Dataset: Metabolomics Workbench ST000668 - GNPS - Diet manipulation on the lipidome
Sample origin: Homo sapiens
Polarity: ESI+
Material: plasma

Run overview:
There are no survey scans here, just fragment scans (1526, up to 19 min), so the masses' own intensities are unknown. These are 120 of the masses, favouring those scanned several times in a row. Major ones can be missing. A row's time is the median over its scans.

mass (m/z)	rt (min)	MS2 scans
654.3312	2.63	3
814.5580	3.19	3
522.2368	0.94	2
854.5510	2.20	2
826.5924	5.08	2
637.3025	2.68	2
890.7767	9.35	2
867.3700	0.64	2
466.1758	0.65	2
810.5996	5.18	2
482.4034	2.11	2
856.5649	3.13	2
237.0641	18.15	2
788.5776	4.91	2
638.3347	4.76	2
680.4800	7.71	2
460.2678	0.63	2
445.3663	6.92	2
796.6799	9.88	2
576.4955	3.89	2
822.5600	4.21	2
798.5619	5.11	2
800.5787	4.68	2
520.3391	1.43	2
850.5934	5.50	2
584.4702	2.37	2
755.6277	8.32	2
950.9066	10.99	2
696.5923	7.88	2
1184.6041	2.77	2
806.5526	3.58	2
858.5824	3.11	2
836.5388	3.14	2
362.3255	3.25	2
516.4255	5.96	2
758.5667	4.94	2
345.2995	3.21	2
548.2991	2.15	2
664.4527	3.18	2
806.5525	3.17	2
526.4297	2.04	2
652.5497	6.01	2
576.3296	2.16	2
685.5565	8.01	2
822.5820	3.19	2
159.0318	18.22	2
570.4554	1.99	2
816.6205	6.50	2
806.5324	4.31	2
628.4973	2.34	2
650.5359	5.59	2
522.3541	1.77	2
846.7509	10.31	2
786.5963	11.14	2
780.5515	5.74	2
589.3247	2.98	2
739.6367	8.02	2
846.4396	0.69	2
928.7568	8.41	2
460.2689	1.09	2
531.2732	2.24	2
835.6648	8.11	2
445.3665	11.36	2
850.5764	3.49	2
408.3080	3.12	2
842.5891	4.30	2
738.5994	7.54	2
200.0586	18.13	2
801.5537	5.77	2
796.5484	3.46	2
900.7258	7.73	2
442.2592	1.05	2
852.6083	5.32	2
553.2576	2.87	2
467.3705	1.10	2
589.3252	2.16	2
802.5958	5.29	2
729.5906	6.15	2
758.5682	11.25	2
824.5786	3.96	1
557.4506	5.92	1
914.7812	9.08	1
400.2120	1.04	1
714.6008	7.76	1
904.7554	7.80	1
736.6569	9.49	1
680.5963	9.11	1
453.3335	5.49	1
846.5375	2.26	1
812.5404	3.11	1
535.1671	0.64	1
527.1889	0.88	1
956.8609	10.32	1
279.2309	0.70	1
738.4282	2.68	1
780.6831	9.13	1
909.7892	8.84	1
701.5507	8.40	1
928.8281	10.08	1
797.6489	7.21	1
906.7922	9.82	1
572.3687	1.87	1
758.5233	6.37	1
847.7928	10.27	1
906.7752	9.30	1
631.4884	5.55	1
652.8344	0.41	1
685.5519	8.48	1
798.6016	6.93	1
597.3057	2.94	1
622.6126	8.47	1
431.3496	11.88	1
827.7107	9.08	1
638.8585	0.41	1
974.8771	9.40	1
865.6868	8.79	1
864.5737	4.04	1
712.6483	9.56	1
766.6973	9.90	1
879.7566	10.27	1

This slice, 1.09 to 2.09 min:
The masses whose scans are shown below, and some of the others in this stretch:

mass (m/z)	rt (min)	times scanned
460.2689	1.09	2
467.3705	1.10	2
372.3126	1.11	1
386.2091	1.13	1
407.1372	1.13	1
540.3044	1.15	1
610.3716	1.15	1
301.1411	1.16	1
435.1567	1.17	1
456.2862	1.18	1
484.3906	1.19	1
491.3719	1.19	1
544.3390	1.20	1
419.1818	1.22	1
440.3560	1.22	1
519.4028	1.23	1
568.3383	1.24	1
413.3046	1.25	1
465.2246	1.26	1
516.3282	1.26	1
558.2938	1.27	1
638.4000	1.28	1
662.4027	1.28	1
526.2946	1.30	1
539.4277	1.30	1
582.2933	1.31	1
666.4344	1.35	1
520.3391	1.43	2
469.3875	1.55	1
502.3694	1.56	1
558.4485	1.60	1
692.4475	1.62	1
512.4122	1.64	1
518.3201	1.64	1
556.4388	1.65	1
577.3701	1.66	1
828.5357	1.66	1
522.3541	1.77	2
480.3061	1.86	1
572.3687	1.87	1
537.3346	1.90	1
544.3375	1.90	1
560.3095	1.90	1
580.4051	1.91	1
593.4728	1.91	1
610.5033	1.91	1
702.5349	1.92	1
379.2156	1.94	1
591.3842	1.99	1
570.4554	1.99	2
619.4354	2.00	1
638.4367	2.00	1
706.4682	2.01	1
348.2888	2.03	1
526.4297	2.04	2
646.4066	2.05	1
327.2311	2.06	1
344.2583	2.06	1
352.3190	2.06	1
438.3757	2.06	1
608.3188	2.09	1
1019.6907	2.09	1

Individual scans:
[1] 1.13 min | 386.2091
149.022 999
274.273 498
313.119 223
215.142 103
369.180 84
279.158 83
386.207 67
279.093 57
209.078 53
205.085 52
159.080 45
Best ion formula, uncertain: C21H28N3O4+.
Assigned peaks:
  149.022 C8H5O3+
  159.080 C11H11O+
  205.085 C12H13O3+
  215.142 C15H19O+
  279.158 C16H23O4+
  313.119 C17H17N2O4+ (C4H11N lost)
  369.180 C21H25N2O4+ (NH3 lost)
  386.207 C21H28N3O4+ (precursor)

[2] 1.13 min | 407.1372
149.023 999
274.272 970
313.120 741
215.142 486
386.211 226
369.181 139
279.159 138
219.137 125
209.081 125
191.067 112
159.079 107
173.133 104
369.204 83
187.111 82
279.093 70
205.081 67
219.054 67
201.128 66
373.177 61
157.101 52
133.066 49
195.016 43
Fragments with one fitting formula: 173.133 C13H17+, 157.101 C12H13+. No confident formula. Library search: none.

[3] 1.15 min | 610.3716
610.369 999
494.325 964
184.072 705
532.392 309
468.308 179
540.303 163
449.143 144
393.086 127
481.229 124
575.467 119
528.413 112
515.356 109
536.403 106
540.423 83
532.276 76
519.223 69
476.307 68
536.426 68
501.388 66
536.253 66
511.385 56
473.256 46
Best ion formula, uncertain: C29H57NO10P+.
Assigned peaks:
  184.072 C5H15NO4P+
  468.308 C22H47NO7P+
  494.325 C24H49NO7P+
  610.369 C29H57NO10P+ (precursor)

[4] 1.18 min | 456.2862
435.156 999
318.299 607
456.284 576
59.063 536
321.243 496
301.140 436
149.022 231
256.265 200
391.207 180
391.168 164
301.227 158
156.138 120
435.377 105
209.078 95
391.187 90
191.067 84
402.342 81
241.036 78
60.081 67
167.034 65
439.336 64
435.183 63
Fragments with one fitting formula: 60.081 C3H10N+. No confident formula. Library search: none.

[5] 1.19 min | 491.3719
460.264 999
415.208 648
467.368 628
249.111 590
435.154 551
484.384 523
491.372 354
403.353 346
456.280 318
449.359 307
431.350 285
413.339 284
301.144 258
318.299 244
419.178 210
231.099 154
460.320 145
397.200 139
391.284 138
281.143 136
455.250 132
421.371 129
Losses from the precursor: C2H4O2 to 431.350. No confident formula. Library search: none.

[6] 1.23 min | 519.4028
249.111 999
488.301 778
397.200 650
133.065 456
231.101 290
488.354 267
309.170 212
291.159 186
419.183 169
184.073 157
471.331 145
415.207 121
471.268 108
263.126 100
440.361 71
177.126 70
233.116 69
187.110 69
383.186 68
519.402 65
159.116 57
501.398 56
Best ion formula, uncertain: C32H55O5+.
Assigned peaks:
  133.065 C9H9O+
  159.116 C12H15+
  187.110 C13H15O+
  231.101 C14H15O3+
  233.116 C14H17O3+
  249.111 C14H17O4+
  263.126 C15H19O4+
  291.159 C17H23O4+
  309.170 C17H25O5+
  519.402 C32H55O5+ (precursor)

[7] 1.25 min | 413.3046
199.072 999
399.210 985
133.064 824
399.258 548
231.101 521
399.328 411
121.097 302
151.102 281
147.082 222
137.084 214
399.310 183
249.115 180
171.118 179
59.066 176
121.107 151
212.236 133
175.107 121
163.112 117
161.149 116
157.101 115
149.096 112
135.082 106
Fragments with one fitting formula: 163.112 C11H15O+, 157.101 C12H13+, 149.096 C10H13O+, 121.097 C4H13N2O2+. No confident formula. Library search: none.

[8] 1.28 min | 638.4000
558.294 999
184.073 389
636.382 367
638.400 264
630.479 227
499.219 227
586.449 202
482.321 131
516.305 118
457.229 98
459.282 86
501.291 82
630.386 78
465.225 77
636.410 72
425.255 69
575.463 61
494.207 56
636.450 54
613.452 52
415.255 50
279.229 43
Ranked ion formulas (unconfirmed): C31H61NO10P+ 0.09. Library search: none.

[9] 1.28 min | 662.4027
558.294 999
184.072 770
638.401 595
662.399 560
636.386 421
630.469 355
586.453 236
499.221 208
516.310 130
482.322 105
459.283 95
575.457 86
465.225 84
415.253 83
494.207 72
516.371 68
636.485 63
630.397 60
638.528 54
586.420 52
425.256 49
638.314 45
Best ion formula, uncertain: C33H61NO10P+.
Assigned peaks:
  465.225 C21H38O9P+
  482.322 C23H49NO7P+
  516.310 C26H47NO7P+
  558.294 C28H47O9P+•
  636.386 C31H59NO10P+ (C2H2 lost)
  662.399 C33H61NO10P+ (precursor)

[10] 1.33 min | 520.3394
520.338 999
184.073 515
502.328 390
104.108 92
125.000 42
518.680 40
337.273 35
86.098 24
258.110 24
Level 3: LPC 18:2 | C26H50NO7P | [M+H]+.
Assigned peaks:
  125.000 C2H6O4P+
  184.073 C5H15NO4P+
  258.110 C8H21NO6P+
  337.273 C21H37O3+
  502.328 C26H49NO6P+ (H2O lost)
  520.338 C26H51NO7P+ (precursor)

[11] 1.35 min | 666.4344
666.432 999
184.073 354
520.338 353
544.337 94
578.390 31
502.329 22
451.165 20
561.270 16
Ranked ion formulas (unconfirmed): C33H65NO10P+ 0.22. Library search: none.

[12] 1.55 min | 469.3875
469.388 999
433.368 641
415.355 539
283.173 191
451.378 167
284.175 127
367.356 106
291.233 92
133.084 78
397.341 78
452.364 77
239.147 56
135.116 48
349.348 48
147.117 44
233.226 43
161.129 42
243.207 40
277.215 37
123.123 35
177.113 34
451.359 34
Best ion formula, uncertain: C28H53O5+.
Assigned peaks:
  135.116 C10H15+
  147.117 C11H15+
  233.226 C17H29+
  349.348 C24H45O+
  367.356 C24H47O2+
  415.355 C28H47O2+ (3 H2O lost)
  433.368 C28H49O3+ (2 H2O lost)
  451.378 C28H51O4+ (H2O lost)
  469.388 C28H53O5+ (precursor)

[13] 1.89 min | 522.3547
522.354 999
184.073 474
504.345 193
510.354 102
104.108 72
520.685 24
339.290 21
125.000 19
Fragments are those of a lysophosphatidylcholine. Mass fits LPC 18:1, C26H52NO7P, as [M+H]+.
Assigned peaks:
  125.000 C2H6O4P+
  184.073 C5H15NO4P+
  339.290 C21H39O3+
  504.345 C26H51NO6P+ (H2O lost)
  522.354 C26H53NO7P+ (precursor)

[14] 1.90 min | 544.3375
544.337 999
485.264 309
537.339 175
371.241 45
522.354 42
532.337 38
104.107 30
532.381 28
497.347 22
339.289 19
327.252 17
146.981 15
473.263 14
Tentatively the lipid LPC 18:1 (C26H52NO7P, [M+Na]+). Another ion of the same compound would help confirm this.
Assigned peaks:
  104.107 C5H14NO+
  146.981 C2H5NaO4P+
  327.252 C19H35O4+
  339.289 C21H39O3+
  473.263 C22H43NaO7P+ (C4H9N lost)
  485.264 C23H43NaO7P+ (C3H9N lost)
  544.337 C26H52NNaO7P+ (precursor)

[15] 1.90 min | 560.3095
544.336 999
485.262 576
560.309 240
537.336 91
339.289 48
Comes out with scan 14, and together they fit one molecule, C26H52NO7P, as [M+Na]+ there and [M+K]+ here. That would make the ion C26H52KNO7P+.

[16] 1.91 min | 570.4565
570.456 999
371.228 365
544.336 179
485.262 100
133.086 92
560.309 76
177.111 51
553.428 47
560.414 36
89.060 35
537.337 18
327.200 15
Likely formula C29H60O9 ([M+NH4]+, ion C29H64NO9+).
Chance of each structure for C29H60O9 [M+NH4]+:
  CCCCCCCCCCCC(C)OCCOCCOCCOCCOCCOCCOCCOCCO, p=28%
  CCCCCCCCCCCCCOCCOCCOCCOCCOCCOCCOCCOCCO, p=5%
  other, p=67%
Assigned peaks:
  89.060 C4H9O2+
  133.086 C6H13O3+
  177.111 C8H17O4+
  327.200 C14H31O8+
  371.228 C16H35O9+
  553.428 C29H61O9+ (NH3 lost)
  570.456 C29H64NO9+ (precursor)

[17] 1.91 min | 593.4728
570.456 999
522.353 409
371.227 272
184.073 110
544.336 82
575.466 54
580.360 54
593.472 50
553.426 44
Best ion formula, uncertain: C36H65O6+. Another ion of the same compound would help confirm this. Much of the strong signal is not assigned to this ion.

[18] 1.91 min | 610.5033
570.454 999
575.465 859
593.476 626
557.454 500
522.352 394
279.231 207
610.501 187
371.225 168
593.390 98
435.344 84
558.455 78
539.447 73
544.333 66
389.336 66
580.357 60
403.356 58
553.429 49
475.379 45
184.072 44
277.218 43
Composition C36H68NO6+; not identified further.
Assigned peaks:
  279.231 C18H31O2+
  403.356 C27H47O2+
  435.344 C27H47O4+
  539.447 C36H59O3+
  557.454 C36H61O4+ (2 H2O + NH3 lost)
  575.465 C36H63O5+ (H2O + NH3 lost)
  593.476 C36H65O6+ (NH3 lost)
  610.501 C36H68NO6+ (precursor)

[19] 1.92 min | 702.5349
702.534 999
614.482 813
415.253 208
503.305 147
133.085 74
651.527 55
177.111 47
Best ion formula, uncertain: C35H76NO12+. This spectrum alone may not be enough to confirm it.

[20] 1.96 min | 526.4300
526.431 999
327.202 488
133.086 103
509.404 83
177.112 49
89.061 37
Likely formula C27H56O8 ([M+NH4]+, ion C27H60NO8+). Likely class: Organooxygen compounds.
Assigned peaks:
  327.202 C14H31O8+
  509.404 C27H57O8+ (NH3 lost)
  526.431 C27H60NO8+ (precursor)

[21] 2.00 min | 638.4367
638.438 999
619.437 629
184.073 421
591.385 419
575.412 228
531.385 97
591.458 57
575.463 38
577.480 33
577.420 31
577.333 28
Best ion formula, uncertain: C32H65NO9P+.

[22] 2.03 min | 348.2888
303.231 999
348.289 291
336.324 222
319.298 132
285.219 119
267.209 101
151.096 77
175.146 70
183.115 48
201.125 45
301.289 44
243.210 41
Composition C22H38NO2+; not identified further.
Assigned peaks:
  183.115 C14H15+
  243.210 C18H27+
  267.209 C20H27+
  285.219 C20H29O+
  303.231 C20H31O2+ (C2H7N lost)
  348.289 C22H38NO2+ (precursor)

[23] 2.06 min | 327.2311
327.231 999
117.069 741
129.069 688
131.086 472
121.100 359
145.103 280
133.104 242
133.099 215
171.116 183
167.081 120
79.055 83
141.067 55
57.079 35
Composition C22H31O2+; not identified further.
Assigned peaks:
  79.055 C6H7+
  117.069 C9H9+
  121.100 C9H13+
  129.069 C10H9+
  131.086 C10H11+
  171.116 C13H15+
  327.231 C22H31O2+ (precursor)

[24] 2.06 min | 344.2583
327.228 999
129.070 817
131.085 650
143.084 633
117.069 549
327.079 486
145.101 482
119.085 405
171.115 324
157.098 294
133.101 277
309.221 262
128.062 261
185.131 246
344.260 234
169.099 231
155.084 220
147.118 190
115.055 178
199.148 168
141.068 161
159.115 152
Composition C22H34NO2+; not identified further.
Assigned peaks:
  115.055 C9H7+
  117.069 C9H9+
  119.085 C9H11+
  128.062 C10H8+•
  129.070 C10H9+
  131.085 C10H11+
  133.101 C10H13+
  143.084 C11H11+
  145.101 C11H13+
  171.115 C13H15+
  199.148 C15H19+
  309.221 C22H29O+ (H2O + NH3 lost)
  344.260 C22H34NO2+ (precursor)

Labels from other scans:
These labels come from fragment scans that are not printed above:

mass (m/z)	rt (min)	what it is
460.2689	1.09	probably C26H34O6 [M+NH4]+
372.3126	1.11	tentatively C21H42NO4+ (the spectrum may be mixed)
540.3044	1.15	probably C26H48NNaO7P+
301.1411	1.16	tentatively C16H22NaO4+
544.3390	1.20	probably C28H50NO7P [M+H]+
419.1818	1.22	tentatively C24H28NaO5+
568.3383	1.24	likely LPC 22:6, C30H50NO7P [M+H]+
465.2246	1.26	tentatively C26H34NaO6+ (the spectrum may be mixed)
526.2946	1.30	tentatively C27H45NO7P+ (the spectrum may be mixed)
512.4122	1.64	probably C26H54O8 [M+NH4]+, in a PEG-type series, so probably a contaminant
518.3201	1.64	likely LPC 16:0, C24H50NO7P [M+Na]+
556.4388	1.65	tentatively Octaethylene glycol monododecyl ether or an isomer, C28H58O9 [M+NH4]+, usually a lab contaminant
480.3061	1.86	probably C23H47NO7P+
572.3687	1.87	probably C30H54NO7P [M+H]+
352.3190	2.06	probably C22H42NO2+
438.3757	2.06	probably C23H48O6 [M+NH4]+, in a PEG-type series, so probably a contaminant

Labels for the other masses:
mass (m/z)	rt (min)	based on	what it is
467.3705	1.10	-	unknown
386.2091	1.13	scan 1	tentatively C21H28N3O4+
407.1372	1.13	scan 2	unknown
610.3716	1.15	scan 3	tentatively C29H57NO10P+
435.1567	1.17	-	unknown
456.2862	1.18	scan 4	unknown
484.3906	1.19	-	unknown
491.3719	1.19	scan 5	unknown
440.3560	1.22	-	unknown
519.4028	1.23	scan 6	tentatively C32H55O5+
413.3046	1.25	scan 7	unknown
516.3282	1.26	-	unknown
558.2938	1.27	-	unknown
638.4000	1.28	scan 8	unknown
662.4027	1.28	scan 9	tentatively C33H61NO10P+
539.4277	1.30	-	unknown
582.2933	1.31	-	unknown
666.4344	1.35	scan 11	unknown
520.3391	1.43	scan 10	LPC 18:2, C26H50NO7P [M+H]+
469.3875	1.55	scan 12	tentatively C28H53O5+
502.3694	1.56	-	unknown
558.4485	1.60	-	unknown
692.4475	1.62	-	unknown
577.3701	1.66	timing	probably [M+K]+ of the molecule that gives 556.4388 (tentatively Octaethylene glycol monododecyl ether or an isomer), usually a lab contaminant
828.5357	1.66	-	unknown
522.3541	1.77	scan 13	LPC 18:1, C26H52NO7P [M+H]+
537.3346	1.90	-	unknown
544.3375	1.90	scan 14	tentatively LPC 18:1, C26H52NO7P [M+Na]+
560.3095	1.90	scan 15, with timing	probably [M+K]+ of the molecule that gives 544.3375 (tentatively LPC 18:1)
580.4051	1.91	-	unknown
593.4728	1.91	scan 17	tentatively C36H65O6+ (the spectrum may be mixed)
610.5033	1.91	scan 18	C36H68NO6+
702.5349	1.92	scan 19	tentatively C35H76NO12+
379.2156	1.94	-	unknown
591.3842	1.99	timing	probably [M+K]+ of the molecule that gives 570.4554 (C29H60O9), in a PEG-type series, so probably a contaminant
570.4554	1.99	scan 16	probably C29H60O9 [M+NH4]+, in a PEG-type series, so probably a contaminant
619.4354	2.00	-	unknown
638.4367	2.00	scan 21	tentatively C32H65NO9P+
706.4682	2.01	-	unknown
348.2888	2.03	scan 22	C22H38NO2+
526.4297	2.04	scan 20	probably C27H56O8 [M+NH4]+, in a PEG-type series, so probably a contaminant
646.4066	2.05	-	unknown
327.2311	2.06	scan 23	C22H31O2+
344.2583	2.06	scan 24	C22H34NO2+
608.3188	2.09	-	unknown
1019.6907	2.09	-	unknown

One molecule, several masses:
- At 1.65 min, 2 masses probably come from one molecule, tentatively Octaethylene glycol monododecyl ether or an isomer (C28H58O9), usually a lab contaminant: 556.4388 [M+NH4]+ and 577.3701 [M+K]+.
- At 1.90 min, 2 masses probably come from one molecule, tentatively LPC 18:1 (C26H52NO7P): 544.3375 [M+Na]+ and 560.3095 [M+K]+.
- At 1.99 min, 2 masses probably come from one molecule, C29H60O9, in a PEG-type series, so probably a contaminant: 570.4554 [M+NH4]+ and 591.3842 [M+K]+.